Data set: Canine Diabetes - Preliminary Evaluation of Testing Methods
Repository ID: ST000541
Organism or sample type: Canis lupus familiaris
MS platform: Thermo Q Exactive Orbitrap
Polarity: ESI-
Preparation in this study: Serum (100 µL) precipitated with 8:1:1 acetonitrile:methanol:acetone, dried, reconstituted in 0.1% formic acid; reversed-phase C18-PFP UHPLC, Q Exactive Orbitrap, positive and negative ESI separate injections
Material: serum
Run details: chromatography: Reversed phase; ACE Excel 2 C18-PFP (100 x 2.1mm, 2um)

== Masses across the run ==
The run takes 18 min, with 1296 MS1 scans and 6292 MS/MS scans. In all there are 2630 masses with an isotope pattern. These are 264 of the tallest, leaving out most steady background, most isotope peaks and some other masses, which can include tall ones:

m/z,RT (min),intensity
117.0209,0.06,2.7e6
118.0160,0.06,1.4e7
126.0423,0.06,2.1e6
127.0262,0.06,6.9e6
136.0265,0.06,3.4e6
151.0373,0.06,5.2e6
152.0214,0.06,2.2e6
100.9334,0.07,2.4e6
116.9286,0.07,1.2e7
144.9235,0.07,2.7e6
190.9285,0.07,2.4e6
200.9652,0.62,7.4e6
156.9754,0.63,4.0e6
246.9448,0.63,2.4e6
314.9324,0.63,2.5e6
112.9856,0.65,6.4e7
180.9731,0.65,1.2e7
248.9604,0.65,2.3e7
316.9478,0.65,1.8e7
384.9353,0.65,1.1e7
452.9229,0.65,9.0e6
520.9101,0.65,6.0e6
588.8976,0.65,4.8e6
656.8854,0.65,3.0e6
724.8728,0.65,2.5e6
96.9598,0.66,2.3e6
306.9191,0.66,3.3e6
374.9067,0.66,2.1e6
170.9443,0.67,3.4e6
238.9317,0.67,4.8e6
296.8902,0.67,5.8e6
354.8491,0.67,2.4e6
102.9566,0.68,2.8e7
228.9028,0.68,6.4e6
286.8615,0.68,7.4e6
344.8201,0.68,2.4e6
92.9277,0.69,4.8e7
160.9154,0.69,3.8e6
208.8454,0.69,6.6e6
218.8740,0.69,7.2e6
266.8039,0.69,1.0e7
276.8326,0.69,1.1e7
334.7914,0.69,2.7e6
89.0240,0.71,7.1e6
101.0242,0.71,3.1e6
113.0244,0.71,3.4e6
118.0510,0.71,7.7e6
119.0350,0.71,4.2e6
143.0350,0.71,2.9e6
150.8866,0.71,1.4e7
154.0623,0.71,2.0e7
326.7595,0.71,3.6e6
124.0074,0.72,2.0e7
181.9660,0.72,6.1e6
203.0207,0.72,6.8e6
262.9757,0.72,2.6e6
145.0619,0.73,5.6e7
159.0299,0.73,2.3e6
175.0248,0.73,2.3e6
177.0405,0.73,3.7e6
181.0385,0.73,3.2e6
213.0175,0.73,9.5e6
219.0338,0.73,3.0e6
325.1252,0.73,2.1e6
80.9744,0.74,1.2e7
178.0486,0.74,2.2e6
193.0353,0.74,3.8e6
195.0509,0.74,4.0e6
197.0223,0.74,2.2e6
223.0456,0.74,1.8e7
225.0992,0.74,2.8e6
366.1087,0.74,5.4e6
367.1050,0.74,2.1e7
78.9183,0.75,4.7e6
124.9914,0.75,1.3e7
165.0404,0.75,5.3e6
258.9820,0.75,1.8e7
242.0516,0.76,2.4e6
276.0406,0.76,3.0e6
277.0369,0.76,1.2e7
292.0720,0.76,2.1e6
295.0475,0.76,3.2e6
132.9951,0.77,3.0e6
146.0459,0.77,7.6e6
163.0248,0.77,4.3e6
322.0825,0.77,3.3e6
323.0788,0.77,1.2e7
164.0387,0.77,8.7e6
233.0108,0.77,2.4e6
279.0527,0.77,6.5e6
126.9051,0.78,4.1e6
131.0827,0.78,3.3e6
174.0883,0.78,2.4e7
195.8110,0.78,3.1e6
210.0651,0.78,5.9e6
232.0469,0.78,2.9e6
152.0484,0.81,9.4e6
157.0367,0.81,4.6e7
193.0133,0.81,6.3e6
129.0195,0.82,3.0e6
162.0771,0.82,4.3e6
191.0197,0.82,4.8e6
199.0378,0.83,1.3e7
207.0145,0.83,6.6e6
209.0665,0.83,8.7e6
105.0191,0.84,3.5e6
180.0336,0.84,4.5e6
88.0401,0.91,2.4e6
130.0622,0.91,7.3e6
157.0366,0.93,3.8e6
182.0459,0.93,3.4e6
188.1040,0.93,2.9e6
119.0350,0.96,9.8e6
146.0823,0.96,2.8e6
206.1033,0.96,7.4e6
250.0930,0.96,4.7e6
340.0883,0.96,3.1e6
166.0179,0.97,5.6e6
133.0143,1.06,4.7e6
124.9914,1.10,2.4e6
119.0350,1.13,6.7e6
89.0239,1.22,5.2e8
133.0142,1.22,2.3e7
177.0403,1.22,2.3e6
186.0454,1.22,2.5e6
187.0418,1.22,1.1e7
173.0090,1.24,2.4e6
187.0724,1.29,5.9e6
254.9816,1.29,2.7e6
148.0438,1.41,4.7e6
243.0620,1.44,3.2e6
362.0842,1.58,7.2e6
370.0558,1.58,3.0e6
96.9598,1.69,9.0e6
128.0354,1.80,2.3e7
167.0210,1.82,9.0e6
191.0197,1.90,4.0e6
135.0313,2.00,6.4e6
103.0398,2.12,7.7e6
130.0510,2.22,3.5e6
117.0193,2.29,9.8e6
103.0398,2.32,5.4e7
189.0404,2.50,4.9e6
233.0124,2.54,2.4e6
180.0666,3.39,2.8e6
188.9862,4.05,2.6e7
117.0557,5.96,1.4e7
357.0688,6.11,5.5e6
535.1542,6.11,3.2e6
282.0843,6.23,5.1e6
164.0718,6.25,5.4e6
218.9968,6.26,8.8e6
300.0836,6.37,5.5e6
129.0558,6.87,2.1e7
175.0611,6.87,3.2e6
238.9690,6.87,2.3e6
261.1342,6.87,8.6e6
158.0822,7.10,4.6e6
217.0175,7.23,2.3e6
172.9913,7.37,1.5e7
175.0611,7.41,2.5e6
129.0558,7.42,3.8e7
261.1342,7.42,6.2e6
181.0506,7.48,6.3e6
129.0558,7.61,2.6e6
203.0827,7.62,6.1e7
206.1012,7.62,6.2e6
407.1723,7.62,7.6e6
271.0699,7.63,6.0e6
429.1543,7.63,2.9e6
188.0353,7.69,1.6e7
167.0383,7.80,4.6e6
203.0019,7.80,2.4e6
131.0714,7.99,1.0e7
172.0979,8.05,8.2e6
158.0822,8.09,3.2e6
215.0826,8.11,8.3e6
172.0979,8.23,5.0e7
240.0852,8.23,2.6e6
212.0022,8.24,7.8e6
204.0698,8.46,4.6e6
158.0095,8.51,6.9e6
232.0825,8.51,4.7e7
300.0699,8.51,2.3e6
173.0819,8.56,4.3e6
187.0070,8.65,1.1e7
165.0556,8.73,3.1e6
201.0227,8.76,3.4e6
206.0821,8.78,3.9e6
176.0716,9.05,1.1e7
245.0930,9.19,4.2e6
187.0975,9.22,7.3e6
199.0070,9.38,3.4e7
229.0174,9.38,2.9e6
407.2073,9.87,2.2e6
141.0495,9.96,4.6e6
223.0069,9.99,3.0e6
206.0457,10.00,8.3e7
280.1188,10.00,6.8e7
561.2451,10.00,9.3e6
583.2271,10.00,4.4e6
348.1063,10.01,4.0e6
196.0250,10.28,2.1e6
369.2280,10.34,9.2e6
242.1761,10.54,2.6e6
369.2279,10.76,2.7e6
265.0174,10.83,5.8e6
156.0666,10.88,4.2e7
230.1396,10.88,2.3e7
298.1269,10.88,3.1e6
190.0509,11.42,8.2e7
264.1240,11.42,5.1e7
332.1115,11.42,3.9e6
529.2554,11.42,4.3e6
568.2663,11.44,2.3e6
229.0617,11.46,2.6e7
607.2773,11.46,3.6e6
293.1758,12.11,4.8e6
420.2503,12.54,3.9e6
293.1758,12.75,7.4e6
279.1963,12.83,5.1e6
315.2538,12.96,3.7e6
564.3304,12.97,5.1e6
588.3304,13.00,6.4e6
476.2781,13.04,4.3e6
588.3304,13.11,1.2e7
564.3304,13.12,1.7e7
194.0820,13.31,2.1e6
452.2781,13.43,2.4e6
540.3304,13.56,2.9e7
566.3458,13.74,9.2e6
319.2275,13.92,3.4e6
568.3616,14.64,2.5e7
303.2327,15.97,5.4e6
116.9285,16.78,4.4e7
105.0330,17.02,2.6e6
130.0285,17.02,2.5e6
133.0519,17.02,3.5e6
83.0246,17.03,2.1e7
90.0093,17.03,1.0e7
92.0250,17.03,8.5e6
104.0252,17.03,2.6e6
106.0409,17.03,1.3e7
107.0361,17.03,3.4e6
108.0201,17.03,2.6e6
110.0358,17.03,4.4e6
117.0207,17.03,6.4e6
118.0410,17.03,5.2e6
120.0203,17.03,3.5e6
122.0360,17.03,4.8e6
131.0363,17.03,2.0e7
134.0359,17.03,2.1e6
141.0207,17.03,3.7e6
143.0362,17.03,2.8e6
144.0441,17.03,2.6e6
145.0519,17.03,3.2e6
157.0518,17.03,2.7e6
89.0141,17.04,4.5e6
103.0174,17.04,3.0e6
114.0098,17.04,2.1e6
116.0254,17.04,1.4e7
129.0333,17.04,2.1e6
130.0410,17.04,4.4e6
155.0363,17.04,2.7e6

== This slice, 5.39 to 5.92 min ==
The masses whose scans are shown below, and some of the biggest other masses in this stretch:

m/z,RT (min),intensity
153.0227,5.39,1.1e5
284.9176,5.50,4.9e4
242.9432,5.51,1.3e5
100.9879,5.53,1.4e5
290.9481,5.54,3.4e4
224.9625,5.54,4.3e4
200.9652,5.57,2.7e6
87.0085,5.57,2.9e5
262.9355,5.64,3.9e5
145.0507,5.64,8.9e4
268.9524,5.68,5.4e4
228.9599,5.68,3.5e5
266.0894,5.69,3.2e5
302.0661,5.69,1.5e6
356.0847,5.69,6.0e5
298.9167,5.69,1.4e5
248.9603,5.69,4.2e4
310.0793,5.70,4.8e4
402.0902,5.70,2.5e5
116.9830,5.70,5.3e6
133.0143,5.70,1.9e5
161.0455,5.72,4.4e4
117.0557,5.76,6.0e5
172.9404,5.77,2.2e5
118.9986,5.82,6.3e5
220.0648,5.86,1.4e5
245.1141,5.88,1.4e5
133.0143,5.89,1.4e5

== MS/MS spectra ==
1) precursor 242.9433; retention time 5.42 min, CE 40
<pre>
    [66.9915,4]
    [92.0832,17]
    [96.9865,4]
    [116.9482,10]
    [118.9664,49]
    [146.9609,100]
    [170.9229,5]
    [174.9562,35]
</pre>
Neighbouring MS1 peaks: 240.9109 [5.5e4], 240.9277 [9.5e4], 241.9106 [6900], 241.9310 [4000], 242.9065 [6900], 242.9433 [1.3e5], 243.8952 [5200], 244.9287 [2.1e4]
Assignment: Reads as inorganic or metal-containing ion. Estimated probability 0.80.

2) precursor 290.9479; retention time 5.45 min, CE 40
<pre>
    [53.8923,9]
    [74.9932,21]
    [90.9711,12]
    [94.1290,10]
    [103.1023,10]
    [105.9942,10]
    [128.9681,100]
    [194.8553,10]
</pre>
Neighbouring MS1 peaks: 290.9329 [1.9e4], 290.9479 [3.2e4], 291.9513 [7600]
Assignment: Reads as inorganic or metal-containing ion. This scan alone may not settle the call. Estimated probability 0.78.

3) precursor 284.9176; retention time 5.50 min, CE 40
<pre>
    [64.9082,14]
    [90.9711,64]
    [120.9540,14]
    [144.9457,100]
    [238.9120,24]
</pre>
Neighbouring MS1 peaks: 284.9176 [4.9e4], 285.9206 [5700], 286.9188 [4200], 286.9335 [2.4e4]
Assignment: Reads as inorganic or metal-containing ion. Estimated probability 0.80.

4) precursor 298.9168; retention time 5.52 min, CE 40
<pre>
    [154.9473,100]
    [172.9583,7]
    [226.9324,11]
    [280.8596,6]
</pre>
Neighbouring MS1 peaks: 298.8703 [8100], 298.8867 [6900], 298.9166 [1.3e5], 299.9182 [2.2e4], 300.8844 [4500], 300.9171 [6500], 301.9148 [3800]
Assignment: Reads as inorganic or metal-containing ion. Estimated probability 0.80.

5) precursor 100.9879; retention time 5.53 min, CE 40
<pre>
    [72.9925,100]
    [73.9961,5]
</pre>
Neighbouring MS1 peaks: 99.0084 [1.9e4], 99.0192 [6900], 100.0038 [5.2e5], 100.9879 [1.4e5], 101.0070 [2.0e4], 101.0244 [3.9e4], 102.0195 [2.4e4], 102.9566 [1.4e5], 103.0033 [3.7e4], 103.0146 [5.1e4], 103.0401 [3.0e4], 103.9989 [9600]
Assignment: Ion C3HO4-, likely [M-H]- of C3H2O4; structure open. Estimated probability 0.94.
Peak assignments: 72.9925: C2HO3-
Candidates for C3H2O4 [M-H]-, with the chance of each: 0.18 4-hydroxyoxetane-2,3-dione, O=C1OC(O)C1=O; 0.12 2,5,6-trioxatricyclo[2.1.1.01,4]hexan-3-ol, OC1OC23OC12O3; 0.05 formyl 2-oxoacetate, O=COC(=O)C=O; 0.65 none of these

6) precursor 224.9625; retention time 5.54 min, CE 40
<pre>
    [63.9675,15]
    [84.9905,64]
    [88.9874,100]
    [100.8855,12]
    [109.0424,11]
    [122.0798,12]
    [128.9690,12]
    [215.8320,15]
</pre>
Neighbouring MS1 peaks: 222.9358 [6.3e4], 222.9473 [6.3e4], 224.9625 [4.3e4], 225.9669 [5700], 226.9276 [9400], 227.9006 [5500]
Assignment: Reads as inorganic or metal-containing ion. Estimated probability 0.65.

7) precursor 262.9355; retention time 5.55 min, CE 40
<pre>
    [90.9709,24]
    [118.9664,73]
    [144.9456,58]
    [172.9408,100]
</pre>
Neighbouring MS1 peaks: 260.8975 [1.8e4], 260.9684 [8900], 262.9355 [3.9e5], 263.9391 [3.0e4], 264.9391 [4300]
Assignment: Reads as inorganic or metal-containing ion. Estimated probability 0.80.

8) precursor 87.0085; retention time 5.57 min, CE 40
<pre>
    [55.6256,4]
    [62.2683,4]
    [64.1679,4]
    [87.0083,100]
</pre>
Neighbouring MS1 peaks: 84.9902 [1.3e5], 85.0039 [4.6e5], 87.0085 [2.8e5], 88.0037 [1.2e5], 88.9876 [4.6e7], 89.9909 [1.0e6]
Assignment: Best ion formula, uncertain: C3H3O3-. This ion alone may not settle the call.

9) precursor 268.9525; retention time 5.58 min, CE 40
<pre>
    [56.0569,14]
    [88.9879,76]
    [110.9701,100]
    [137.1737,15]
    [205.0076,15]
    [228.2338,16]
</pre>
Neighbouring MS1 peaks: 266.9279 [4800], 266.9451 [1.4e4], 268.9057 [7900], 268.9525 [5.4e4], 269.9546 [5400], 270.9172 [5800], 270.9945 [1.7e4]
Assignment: Reads as inorganic or metal-containing ion. This scan alone may not settle the call. Estimated probability 0.78.

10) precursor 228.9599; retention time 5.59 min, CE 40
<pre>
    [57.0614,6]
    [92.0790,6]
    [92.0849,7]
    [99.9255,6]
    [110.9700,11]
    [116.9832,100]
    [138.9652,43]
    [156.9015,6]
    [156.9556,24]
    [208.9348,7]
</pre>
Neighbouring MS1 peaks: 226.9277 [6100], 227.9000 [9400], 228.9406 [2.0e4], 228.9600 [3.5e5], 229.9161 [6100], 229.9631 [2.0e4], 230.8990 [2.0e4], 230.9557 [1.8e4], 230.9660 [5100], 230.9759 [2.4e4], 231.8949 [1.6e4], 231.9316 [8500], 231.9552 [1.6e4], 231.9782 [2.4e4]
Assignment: Reads as inorganic or metal-containing ion. Estimated probability 0.80.

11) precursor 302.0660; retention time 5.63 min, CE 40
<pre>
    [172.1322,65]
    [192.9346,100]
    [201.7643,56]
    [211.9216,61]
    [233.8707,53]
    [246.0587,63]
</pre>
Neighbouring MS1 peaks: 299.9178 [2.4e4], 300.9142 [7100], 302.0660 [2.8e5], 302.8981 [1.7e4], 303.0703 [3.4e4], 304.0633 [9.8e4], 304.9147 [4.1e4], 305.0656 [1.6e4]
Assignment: Reads as inorganic or metal-containing ion. Estimated probability 0.65.

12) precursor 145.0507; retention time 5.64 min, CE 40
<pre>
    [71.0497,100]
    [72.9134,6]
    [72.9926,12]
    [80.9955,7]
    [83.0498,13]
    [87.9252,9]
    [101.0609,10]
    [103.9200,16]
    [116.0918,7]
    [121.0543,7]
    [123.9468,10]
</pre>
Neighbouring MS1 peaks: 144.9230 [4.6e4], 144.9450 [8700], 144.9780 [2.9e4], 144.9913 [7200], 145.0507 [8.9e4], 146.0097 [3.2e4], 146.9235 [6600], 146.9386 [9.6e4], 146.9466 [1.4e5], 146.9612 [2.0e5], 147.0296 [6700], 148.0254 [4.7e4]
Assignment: Neutral losses: C2H2O3 to 71.0497. Formula: undetermined. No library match. The spectrum may be mixed.

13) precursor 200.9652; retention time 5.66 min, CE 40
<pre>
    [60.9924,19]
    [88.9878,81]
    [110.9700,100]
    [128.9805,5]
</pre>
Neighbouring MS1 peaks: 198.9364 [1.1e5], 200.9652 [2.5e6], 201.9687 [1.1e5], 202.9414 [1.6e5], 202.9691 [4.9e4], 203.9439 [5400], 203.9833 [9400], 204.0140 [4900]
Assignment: Reads as inorganic or metal-containing ion. Estimated probability 0.80.

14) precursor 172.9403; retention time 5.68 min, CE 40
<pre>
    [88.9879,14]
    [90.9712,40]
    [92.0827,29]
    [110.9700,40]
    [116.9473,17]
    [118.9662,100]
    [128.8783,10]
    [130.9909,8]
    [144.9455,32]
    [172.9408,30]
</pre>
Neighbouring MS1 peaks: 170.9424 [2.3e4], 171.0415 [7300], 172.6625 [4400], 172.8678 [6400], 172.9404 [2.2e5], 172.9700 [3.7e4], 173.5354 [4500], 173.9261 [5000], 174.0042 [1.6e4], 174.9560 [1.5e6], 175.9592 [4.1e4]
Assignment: Reads as inorganic or metal-containing ion. Estimated probability 0.80.

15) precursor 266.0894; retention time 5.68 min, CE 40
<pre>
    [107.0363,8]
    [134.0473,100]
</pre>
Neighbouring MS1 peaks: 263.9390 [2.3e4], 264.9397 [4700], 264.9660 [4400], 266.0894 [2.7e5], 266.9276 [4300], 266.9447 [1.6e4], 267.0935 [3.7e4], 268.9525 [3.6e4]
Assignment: Likely Adenosine, Nc1ncnc2c1ncn2C1OC(CO)C(O)C1O (C10H13N5O4, [M-H]-). Estimated probability 0.78.
Peak assignments: 107.0363: C4H3N4-; 134.0473: C5H4N5- deprotonated adenine
Candidates for C10H13N5O4 [M-H]-, with the chance of each: 0.78 Adenosine, Nc1ncnc2c1ncn2C1OC(CO)C(O)C1O; 0.22 none of these

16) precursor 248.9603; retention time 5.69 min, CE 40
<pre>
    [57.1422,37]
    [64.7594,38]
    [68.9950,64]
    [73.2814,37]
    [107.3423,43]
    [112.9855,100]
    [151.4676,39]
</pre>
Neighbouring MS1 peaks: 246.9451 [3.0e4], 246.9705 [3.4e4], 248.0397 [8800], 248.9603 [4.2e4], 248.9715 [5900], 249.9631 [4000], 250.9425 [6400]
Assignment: Reads as inorganic or metal-containing ion. Estimated probability 0.80.

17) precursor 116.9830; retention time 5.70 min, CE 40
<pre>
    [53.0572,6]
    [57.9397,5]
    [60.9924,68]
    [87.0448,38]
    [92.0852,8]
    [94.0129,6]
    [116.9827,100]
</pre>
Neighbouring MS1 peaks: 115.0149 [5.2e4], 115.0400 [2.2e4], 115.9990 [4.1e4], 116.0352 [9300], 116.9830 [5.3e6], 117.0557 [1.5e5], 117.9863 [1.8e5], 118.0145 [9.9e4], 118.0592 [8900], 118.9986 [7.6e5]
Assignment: Composition C3HO5-; not identified further. Estimated probability 1.00.
Peak assignments: 60.9924: CHO3-; 116.9827: precursor

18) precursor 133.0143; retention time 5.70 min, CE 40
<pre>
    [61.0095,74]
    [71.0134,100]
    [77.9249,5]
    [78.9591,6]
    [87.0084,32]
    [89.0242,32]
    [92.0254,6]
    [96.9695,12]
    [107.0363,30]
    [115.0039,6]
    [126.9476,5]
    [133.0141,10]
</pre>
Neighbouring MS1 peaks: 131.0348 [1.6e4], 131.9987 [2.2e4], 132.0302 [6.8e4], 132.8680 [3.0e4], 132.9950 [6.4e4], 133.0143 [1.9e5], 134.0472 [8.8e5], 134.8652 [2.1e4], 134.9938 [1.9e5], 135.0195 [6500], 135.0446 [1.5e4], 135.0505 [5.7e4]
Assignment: Composition C4H5O5-; not identified further. Estimated probability 1.00.
Peak assignments: 71.0134: C3H3O2-; 87.0084: C3H3O3-; 89.0242: C3H5O3-; 115.0039: C4H3O4-; 133.0141: precursor

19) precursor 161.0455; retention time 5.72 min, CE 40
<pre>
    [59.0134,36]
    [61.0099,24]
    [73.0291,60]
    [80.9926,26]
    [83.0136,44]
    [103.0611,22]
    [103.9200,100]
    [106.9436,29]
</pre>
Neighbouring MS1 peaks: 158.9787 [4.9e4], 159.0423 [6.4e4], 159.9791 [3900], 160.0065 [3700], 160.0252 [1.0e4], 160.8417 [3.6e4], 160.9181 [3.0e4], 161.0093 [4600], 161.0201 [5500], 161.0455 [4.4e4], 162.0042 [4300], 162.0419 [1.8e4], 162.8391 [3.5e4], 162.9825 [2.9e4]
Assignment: Composition C6H9O5-; not identified further. The spectrum may be mixed.

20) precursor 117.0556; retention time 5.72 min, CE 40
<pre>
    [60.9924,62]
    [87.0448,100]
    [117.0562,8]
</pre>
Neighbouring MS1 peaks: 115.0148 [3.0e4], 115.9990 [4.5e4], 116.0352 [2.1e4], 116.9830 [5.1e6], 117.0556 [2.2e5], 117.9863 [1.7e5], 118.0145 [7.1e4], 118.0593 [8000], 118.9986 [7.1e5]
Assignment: Composition C5H9O3-; not identified further. Estimated probability 0.99.
Peak assignments: 60.9924: CHO3-; 87.0448: C4H7O2-; 117.0562: precursor

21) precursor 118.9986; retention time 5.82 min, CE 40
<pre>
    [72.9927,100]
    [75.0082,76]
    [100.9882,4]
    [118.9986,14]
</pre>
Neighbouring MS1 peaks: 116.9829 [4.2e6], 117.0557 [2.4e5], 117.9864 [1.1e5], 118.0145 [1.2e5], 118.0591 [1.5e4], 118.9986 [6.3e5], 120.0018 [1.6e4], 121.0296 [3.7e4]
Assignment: Composition C3H3O5-; not identified further. Estimated probability 1.00.
Peak assignments: 72.9927: C2HO3-; 75.0082: C2H3O3-; 100.9882: C3HO4-; 118.9986: precursor

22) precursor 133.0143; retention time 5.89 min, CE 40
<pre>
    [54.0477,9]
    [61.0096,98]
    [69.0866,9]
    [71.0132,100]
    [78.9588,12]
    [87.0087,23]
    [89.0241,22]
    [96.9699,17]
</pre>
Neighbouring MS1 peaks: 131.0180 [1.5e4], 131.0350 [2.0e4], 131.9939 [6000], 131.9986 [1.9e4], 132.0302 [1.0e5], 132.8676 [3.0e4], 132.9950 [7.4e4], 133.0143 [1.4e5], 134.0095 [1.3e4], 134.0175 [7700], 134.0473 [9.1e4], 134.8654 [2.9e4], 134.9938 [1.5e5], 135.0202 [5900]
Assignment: Composition C4H5O5-; not identified further. Estimated probability 1.00.
Peak assignments: 71.0132: C3H3O2-; 87.0087: C3H3O3-; 89.0241: C3H5O3-

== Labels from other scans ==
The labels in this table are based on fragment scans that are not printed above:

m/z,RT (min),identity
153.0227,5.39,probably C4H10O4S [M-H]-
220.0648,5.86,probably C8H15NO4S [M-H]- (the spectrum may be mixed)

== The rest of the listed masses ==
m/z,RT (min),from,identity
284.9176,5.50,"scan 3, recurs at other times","probably an inorganic or metal-containing ion (perhaps background, or a peak's tail)"
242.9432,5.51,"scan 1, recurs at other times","probably an inorganic or metal-containing ion (perhaps background, or a peak's tail)"
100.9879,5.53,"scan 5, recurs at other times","probably C3H2O4 [M-H]- (perhaps background, or a peak's tail)"
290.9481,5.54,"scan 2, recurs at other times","probably an inorganic or metal-containing ion (perhaps background, or a peak's tail)"
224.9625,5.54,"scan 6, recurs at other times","probably an inorganic or metal-containing ion (perhaps background, or a peak's tail)"
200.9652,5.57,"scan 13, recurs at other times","probably an inorganic or metal-containing ion (perhaps background, or a peak's tail)"
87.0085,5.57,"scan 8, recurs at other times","tentatively C3H3O3- (perhaps background, or a peak's tail)"
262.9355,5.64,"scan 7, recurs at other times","probably an inorganic or metal-containing ion (perhaps background, or a peak's tail)"
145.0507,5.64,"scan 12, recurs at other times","not assigned (perhaps background, or a peak's tail)"
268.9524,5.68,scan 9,probably an inorganic or metal-containing ion
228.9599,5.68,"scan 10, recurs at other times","probably an inorganic or metal-containing ion (perhaps background, or a peak's tail)"
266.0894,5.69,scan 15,"likely Adenosine, C10H13N5O4 [M-H]-"
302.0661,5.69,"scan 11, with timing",probably [M+Cl]- of the molecule that gives 266.0894 (likely Adenosine)
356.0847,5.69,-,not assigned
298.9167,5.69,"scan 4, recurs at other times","probably an inorganic or metal-containing ion (perhaps background, or a peak's tail)"
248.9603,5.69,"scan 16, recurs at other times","probably an inorganic or metal-containing ion (perhaps background, or a peak's tail)"
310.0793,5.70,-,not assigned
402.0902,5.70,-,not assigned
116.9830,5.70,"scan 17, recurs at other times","C3HO5- (perhaps background, or a peak's tail)"
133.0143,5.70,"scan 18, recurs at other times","C4H5O5- (perhaps background, or a peak's tail)"
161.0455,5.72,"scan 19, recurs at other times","probably C6H9O5- (the spectrum may be mixed) (perhaps background, or a peak's tail)"
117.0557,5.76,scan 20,C5H9O3-
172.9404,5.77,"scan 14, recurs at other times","probably an inorganic or metal-containing ion (perhaps background, or a peak's tail)"
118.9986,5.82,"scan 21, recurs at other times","C3H3O5- (perhaps background, or a peak's tail)"
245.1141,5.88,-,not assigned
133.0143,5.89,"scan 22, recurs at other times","C4H5O5- (perhaps background, or a peak's tail)"

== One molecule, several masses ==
- At 5.69 min, 2 masses probably come from one molecule, likely Adenosine (C10H13N5O4): 266.0894 [M-H]- and 302.0661 [M+Cl]-.